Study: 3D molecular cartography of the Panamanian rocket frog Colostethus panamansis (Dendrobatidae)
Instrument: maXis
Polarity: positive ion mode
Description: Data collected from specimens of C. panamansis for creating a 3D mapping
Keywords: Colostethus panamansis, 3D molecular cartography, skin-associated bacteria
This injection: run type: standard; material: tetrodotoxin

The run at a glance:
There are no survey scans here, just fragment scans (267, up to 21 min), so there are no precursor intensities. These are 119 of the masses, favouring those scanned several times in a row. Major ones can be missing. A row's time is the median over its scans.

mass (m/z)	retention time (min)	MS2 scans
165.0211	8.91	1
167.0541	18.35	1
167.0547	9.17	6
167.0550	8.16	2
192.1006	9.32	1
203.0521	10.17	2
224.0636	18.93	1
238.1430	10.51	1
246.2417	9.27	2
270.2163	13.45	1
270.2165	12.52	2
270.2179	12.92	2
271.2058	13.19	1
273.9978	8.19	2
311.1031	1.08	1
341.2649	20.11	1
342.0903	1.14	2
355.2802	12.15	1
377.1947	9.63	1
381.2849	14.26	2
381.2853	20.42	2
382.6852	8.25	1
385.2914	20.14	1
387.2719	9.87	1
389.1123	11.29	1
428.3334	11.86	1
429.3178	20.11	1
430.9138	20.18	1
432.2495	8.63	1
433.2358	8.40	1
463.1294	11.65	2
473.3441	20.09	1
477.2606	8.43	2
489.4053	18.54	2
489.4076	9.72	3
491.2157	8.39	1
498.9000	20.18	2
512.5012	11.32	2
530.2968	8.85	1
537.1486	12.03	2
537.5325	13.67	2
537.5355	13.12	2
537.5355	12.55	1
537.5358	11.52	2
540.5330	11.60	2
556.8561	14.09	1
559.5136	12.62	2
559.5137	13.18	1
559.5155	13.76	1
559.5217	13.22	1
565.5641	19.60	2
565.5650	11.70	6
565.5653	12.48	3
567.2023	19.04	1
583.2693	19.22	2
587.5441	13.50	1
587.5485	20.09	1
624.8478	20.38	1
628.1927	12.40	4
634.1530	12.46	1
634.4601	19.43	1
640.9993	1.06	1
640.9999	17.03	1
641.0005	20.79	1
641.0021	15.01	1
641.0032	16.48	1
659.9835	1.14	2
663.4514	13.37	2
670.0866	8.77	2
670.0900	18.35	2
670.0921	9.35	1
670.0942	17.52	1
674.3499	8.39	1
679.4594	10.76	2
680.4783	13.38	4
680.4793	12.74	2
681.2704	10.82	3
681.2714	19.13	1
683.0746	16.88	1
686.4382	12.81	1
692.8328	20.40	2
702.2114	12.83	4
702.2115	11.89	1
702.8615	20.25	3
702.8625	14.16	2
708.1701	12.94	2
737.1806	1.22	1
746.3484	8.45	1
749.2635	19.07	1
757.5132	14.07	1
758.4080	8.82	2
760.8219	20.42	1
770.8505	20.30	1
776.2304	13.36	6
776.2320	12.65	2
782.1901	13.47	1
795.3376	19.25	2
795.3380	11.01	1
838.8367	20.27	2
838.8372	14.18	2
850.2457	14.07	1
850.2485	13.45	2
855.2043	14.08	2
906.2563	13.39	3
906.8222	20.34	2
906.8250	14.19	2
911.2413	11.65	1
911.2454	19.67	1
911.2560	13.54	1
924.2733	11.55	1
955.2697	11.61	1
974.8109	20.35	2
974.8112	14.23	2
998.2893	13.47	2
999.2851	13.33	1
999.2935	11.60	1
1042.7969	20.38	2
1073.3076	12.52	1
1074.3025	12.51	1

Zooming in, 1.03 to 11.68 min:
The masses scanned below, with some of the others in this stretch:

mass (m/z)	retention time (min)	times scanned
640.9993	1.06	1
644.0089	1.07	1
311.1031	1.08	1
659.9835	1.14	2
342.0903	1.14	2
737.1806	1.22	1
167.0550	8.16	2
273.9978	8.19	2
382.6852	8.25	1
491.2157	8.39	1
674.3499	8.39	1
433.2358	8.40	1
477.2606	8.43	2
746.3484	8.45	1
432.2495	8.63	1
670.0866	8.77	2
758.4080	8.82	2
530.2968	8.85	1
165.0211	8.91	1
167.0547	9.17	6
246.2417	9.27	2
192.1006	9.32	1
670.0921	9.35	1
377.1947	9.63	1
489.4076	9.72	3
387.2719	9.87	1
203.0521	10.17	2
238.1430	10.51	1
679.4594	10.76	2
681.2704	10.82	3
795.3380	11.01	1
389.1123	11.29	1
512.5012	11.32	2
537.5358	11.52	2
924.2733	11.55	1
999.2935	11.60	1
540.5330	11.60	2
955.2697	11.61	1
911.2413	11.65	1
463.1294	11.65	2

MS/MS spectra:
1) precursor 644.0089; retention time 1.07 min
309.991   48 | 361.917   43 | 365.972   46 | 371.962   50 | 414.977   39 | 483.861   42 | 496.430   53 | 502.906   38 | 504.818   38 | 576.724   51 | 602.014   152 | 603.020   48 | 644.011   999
Likely inorganic or metal-containing ion. This scan alone may not settle the call.

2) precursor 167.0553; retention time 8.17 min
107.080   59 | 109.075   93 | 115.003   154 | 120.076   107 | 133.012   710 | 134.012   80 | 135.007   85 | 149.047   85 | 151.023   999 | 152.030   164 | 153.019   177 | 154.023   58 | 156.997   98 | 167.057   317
C5H11O6+; most likely C5H10O6 as [M+H]+. No structure assigned. This scan alone may not settle the call.
Peak assignments: 115.003 = C4H3O4+ | 133.012 = C4H5O5+ | 151.023 = C4H7O6+ (CH4 lost) | 167.057 = C5H11O6+ (precursor)

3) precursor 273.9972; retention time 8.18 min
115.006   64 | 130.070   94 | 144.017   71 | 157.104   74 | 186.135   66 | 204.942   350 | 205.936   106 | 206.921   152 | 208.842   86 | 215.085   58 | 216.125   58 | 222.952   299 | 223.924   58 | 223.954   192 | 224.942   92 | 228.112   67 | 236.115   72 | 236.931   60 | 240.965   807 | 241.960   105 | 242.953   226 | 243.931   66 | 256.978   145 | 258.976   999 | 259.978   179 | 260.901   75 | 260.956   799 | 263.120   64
Likely inorganic or metal-containing ion.

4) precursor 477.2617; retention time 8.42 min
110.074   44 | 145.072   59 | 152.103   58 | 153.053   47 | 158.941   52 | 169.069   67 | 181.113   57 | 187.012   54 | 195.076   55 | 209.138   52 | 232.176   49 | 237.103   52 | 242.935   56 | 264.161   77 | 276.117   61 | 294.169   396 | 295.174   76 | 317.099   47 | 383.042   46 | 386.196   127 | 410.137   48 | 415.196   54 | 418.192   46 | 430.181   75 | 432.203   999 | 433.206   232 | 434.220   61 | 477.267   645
Neutral losses: C2H7N to 432.203, C3H9NO2 to 386.196.

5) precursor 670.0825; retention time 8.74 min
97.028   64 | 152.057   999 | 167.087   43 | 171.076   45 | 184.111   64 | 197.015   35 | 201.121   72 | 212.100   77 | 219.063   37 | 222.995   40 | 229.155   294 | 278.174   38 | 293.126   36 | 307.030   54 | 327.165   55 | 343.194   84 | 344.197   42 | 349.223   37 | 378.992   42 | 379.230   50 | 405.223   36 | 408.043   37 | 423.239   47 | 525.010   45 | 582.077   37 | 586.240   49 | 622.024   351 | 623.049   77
Tentative composition C19H26N7O16P2+. This scan alone may not settle the call.
Peak assignments: 97.028 = C5H5O2+
Possible structures for C19H25N7O16P2 [M+H]+ (probability): Nc1nc2c(ncn2C2OC(CO)C(OP(=O)(O)OCC3OC(n4ccc(=O)[nH]c4=O)C(O)C3OP(=O)(O)O)C2O)c(=O)[nH]1 0.19 | Nc1nc2c(ncn2C2OC(COP(=O)(O)O)C(O)C2OP(=O)(O)OCC2OC(n3ccc(=O)[nH]c3=O)C(O)C2O)c(=O)[nH]1 0.08 | Nc1nc2c(ncn2C2OC(COP(=O)(O)OP(=O)(O)OCC3OC(n4ccc(=O)[nH]c4=O)C(O)C3O)C(O)C2O)c(=O)[nH]1 0.06 | Nc1nc2c(ncn2C2OC(COP(=O)(O)OC3C(CO)OC(n4ccc(=O)[nH]c4=O)C3O)C(OP(=O)(O)O)C2O)c(=O)[nH]1 0.04 | Nc1nc2c(ncn2C2OC(COP(=O)(O)O)C(OP(=O)(O)OCC3OC(n4ccc(=O)[nH]c4=O)C(O)C3O)C2O)c(=O)[nH]1 0.04 | none of these 0.59

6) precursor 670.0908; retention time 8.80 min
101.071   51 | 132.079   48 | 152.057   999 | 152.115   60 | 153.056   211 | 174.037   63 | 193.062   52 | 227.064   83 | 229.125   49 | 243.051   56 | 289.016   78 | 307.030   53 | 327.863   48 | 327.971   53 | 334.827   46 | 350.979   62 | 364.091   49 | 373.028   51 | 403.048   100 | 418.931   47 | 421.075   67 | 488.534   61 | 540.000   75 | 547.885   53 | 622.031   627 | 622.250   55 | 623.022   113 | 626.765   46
C19H26N7O16P2+; most likely C19H25N7O16P2 as [M+H]+. No structure assigned.
Peak assignments: 101.071 = C4H9N2O+ | 153.056 = C8H9O3+ | 622.031 = C17H18N7O15P2+
Possible structures for C19H25N7O16P2 [M+H]+ (probability): Nc1nc2c(ncn2C2OC(CO)C(OP(=O)(O)OCC3OC(n4ccc(=O)[nH]c4=O)C(O)C3OP(=O)(O)O)C2O)c(=O)[nH]1 0.32 | Nc1nc2c(ncn2C2OC(COP(=O)(O)O)C(O)C2OP(=O)(O)OCC2OC(n3ccc(=O)[nH]c3=O)C(O)C2O)c(=O)[nH]1 0.08 | Nc1nc2c(ncn2C2OC(COP(=O)(O)OP(=O)(O)OCC3OC(n4ccc(=O)[nH]c4=O)C(O)C3O)C(O)C2O)c(=O)[nH]1 0.08 | Nc1nc2c(ncn2C2OC(COP(=O)(O)O)C(OP(=O)(O)OCC3OC(n4ccc(=O)[nH]c4=O)C(O)C3O)C2O)c(=O)[nH]1 0.07 | Nc1nc2c(ncn2C2OC(COP(=O)(OCC3OC(n4ccc(=O)[nH]c4=O)C(O)C3O)OP(=O)(O)O)C(O)C2O)c(=O)[nH]1 0.05 | none of these 0.40

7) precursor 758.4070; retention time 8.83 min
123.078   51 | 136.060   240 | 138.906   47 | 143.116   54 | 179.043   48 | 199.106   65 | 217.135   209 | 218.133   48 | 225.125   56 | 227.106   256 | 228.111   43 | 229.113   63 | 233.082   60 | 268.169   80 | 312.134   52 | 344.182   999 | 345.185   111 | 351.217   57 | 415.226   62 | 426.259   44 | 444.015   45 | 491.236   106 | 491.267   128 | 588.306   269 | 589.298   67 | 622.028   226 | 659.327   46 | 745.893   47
C37H56N7O10+; most likely C37H55N7O10 as [M+H]+. No structure assigned. Likely class: Carboxylic acids and derivatives. This scan alone may not settle the call.
Peak assignments: 123.078 = C3H11N2O3+ | 217.135 = C13H17N2O+ | 225.125 = C11H17N2O3+ | 268.169 = C18H22NO+ | 312.134 = C17H18N3O3+ | 659.327 = C33H47N4O10+ (C4H9N3 lost)
Possible structures for C37H55N7O10 [M+H]+ (probability): CC(NC(=O)C(N)C(C)C)C(=O)N1CCCC1C(=O)NC(Cc1ccccc1)C(=O)N1CCCC1C(=O)NC(CCC(=O)O)C(=O)NC(C(=O)O)C(C)C (in silico) 0.18 | none of these 0.82

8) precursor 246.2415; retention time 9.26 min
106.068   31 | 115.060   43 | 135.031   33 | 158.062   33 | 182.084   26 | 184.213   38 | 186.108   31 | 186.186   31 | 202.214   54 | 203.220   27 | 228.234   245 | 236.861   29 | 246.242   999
Ion formula C14H32NO2+; adduct and structure open. This scan alone may not settle the call.
Peak assignments: 186.186 = C11H24NO+ (C3H8O lost) | 202.214 = C12H28NO+ (C2H4O lost) | 228.234 = C14H30NO+ (H2O lost) | 246.242 = C14H32NO2+ (precursor)
Possible structures (probability): Myristic acid, CCCCCCCCCCCCCC(=O)O as [M+NH4]+ 0.16 | 2-[decyl(2-hydroxyethyl)amino]ethanol, CCCCCCCCCCN(CCO)CCO as [M+H]+ 0.04 | none of these 0.80

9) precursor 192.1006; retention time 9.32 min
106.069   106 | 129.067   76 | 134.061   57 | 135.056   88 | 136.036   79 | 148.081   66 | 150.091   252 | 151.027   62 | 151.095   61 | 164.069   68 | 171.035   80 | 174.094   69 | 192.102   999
Ion formula C11H14NO2+; adduct and structure open. This scan alone may not settle the call.

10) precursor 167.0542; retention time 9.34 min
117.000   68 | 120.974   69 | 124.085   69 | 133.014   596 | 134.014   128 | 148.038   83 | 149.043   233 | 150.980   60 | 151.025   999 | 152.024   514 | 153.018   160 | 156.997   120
Tentative composition C5H11O6+. This scan alone may not settle the call.
Peak assignments: 133.014 = C4H5O5+ | 149.043 = C5H9O5+ (H2O lost) | 151.025 = C4H7O6+ (CH4 lost)
Possible structures for C5H10O6 [M+H]+ (probability): Xylonic acid, O=C(O)C(O)C(O)C(O)CO 0.25 | Xylan,Birch, OC1OC(O)C(O)C(O)C1O 0.03 | none of these 0.72

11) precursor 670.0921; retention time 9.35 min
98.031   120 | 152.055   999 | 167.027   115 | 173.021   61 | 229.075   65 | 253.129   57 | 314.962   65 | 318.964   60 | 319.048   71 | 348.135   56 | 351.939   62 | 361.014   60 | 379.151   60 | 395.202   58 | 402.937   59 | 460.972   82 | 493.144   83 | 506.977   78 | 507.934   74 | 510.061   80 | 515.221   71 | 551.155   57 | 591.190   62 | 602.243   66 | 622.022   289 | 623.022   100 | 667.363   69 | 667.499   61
Tentative composition C19H26N7O16P2+.
Peak assignments: 152.055 = C4H10NO5+
Possible structures for C19H25N7O16P2 [M+H]+ (probability): Nc1nc2c(ncn2C2OC(CO)C(OP(=O)(O)OCC3OC(n4ccc(=O)[nH]c4=O)C(O)C3OP(=O)(O)O)C2O)c(=O)[nH]1 0.23 | Nc1nc2c(ncn2C2OC(COP(=O)(O)OP(=O)(O)OCC3OC(n4ccc(=O)[nH]c4=O)C(O)C3O)C(O)C2O)c(=O)[nH]1 0.05 | Nc1nc2c(ncn2C2OC(COP(=O)(O)O)C(OP(=O)(O)OCC3OC(n4ccc(=O)[nH]c4=O)C(O)C3O)C2O)c(=O)[nH]1 0.05 | Nc1nc2c(ncn2C2OC(COP(=O)(O)O)C(O)C2OP(=O)(O)OCC2OC(n3ccc(=O)[nH]c3=O)C(O)C2O)c(=O)[nH]1 0.04 | Nc1nc2c(ncn2C2OC(COP(=O)(OCC3OC(n4ccc(=O)[nH]c4=O)C(O)C3O)OP(=O)(O)O)C(O)C2O)c(=O)[nH]1 0.03 | none of these 0.60

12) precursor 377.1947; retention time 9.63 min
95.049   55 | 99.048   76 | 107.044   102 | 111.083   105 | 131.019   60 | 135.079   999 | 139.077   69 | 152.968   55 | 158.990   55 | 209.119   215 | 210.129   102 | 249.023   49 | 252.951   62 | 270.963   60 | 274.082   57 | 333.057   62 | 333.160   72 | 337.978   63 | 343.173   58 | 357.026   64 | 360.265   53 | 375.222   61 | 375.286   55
[M+H]+ of C21H28O6, probably Bisphenol A bis(2,3-dihydroxypropyl) ether, CC(C)(c1ccc(OCC(O)CO)cc1)c1ccc(OCC(O)CO)cc1.
Peak assignments: 95.049 = C6H7O+ | 135.079 = C9H11O+ | 139.077 = C8H11O2+ | 209.119 = C12H17O3+ (*C(C)(C)c1ccc(OCC(O)CO)cc1)
Possible structures for C21H28O6 [M+H]+ (probability): Bisphenol A bis(2,3-dihydroxypropyl) ether, CC(C)(c1ccc(OCC(O)CO)cc1)c1ccc(OCC(O)CO)cc1 0.83 | none of these 0.17

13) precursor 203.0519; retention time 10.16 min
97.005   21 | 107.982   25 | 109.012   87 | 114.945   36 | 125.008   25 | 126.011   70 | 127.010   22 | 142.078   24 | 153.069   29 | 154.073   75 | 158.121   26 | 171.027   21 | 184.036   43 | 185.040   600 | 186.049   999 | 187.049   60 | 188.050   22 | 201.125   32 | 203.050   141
[M+H]+ of C12H10OS; best candidate, uncertain: Diphenylsulfoxide, [O-][S+](c1ccccc1)c1ccccc1. Likely class: Benzene and substituted derivatives.
Peak assignments: 109.012 = C6H5S+ (C6H6O lost) | 185.040 = C12H9S+ (H2O lost) | 203.050 = C12H11OS+ (precursor)
Possible structures for C12H10OS [M+H]+ (probability): Diphenylsulfoxide, [O-][S+](c1ccccc1)c1ccccc1 0.67 | none of these 0.33

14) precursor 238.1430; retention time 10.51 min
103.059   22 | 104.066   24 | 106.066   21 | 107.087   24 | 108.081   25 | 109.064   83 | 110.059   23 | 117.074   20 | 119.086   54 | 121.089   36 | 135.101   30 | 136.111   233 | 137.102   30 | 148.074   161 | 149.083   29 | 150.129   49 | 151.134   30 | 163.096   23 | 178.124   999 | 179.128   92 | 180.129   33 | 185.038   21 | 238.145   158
C13H20NO3+; most likely C13H19NO3 as [M+H]+. No structure assigned.
Peak assignments: 109.064 = C7H9O+ (C6H11NO2 lost) | 119.086 = C9H11+ (C4H9NO3 lost) | 136.111 = C9H14N+ (C4H6O3 lost) | 150.129 = C10H16N+ (C3H4O3 lost) | 178.124 = C11H16NO+ (C2H4O2 lost) | 238.145 = C13H20NO3+ (precursor)

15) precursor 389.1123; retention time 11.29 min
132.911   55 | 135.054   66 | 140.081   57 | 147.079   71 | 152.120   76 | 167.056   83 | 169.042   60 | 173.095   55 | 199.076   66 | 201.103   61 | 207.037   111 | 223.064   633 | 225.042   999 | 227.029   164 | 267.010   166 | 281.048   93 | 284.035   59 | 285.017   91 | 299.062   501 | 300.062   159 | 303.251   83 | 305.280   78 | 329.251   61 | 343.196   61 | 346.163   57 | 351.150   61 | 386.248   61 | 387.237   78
Likely siloxane background ion.

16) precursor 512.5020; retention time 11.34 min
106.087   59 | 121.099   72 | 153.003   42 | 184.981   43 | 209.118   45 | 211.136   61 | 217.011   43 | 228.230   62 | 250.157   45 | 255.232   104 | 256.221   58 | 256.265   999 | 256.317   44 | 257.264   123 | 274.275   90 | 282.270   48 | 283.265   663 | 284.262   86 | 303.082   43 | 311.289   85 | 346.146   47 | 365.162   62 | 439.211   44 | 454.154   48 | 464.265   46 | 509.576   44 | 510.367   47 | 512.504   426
Tentative composition C32H66NO3+.
Peak assignments: 106.087 = C4H12NO2+ | 228.230 = C14H30NO+ | 255.232 = C16H31O2+ | 256.265 = C16H34NO+ | 274.275 = C16H36NO2+ | 283.265 = C18H35O2+ | 512.504 = C32H66NO3+ (precursor)

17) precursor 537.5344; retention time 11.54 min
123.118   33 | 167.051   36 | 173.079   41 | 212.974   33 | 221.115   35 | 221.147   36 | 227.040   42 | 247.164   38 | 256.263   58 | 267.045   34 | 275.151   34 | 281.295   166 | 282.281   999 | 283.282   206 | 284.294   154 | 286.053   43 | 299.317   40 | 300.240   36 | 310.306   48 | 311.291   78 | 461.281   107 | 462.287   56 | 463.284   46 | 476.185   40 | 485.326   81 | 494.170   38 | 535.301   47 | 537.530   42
Tentatively N-[2-(hexadecanoylamino)ethyl]hexadecanamide, CCCCCCCCCCCCCCCC(=O)NCCNC(=O)CCCCCCCCCCCCCCC or a related isomer (C34H68N2O2, [M+H]+). Likely class: Fatty Acyls. This scan alone may not settle the call.
Peak assignments: 256.263 = C16H34NO+ | 281.295 = C18H37N2+ | 282.281 = C18H36NO+ | 284.294 = C18H38NO+ | 311.291 = C20H39O2+ | 537.530 = C34H69N2O2+ (precursor)

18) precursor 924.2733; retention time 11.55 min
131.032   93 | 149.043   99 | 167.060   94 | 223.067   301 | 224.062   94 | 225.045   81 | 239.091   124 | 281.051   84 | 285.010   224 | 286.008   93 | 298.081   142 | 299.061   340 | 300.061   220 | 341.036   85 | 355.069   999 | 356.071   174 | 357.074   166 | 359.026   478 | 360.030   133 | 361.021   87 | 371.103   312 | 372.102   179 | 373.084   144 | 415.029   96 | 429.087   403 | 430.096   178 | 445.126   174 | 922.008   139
Likely siloxane background ion.

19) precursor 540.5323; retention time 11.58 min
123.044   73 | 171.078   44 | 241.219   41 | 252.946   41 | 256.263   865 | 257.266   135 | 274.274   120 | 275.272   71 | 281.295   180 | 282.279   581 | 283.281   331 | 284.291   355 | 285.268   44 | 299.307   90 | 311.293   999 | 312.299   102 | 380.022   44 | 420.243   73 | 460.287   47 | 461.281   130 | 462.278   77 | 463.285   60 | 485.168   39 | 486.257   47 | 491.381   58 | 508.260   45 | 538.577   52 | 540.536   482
Ion formula C34H70NO3+; adduct and structure open. This scan alone may not settle the call.
Peak assignments: 256.263 = C16H34NO+ | 274.274 = C16H36NO2+ | 275.272 = C20H35+ | 282.279 = C18H36NO+ | 311.293 = C20H39O2+ | 540.536 = C34H70NO3+ (precursor)

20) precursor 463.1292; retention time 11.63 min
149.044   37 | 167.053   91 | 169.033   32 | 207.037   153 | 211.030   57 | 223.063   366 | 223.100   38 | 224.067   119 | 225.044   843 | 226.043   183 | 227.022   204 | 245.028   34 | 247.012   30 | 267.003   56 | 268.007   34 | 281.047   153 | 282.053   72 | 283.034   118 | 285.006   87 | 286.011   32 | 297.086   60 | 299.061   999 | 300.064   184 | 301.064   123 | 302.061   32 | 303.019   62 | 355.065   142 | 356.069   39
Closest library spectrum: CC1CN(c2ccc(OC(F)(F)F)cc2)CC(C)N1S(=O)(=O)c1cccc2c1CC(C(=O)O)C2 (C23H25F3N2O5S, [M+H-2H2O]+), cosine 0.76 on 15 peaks; too weak to name it.

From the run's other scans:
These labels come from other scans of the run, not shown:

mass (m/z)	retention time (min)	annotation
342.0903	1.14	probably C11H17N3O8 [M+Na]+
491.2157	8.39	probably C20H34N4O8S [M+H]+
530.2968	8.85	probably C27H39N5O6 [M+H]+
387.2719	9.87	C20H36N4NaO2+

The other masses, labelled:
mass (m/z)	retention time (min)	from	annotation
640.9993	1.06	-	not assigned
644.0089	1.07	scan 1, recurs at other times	probably an inorganic or metal-containing ion (perhaps background, or a peak's tail)
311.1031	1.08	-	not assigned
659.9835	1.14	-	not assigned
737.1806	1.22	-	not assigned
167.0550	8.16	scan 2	probably C5H10O6 [M+H]+
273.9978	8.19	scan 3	probably an inorganic or metal-containing ion
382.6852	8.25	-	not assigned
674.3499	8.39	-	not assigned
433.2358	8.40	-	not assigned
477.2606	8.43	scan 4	not assigned
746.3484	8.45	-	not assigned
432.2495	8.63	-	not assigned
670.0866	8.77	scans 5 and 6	probably C19H25N7O16P2 [M+H]+
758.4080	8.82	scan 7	probably C37H55N7O10 [M+H]+
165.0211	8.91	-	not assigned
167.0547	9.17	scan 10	tentatively C5H11O6+
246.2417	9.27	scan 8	probably C14H32NO2+
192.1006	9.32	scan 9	probably C11H14NO2+
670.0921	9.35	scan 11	tentatively C19H26N7O16P2+
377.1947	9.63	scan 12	likely Bisphenol A bis(2,3-dihydroxypropyl) ether, C21H28O6 [M+H]+, usually a lab contaminant
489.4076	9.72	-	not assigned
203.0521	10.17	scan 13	tentatively Diphenylsulfoxide, C12H10OS [M+H]+, usually a lab contaminant
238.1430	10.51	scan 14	probably C13H19NO3 [M+H]+
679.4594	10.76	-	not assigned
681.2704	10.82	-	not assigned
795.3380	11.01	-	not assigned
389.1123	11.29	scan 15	probably a siloxane background ion
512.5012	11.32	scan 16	tentatively C32H66NO3+
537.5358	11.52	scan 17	tentatively N-[2-(hexadecanoylamino)ethyl]hexadecanamide or an isomer, C34H68N2O2 [M+H]+, usually a lab contaminant
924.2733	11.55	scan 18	probably a siloxane background ion
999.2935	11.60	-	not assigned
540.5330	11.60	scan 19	probably C34H70NO3+
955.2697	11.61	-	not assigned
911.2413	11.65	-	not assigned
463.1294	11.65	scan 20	not assigned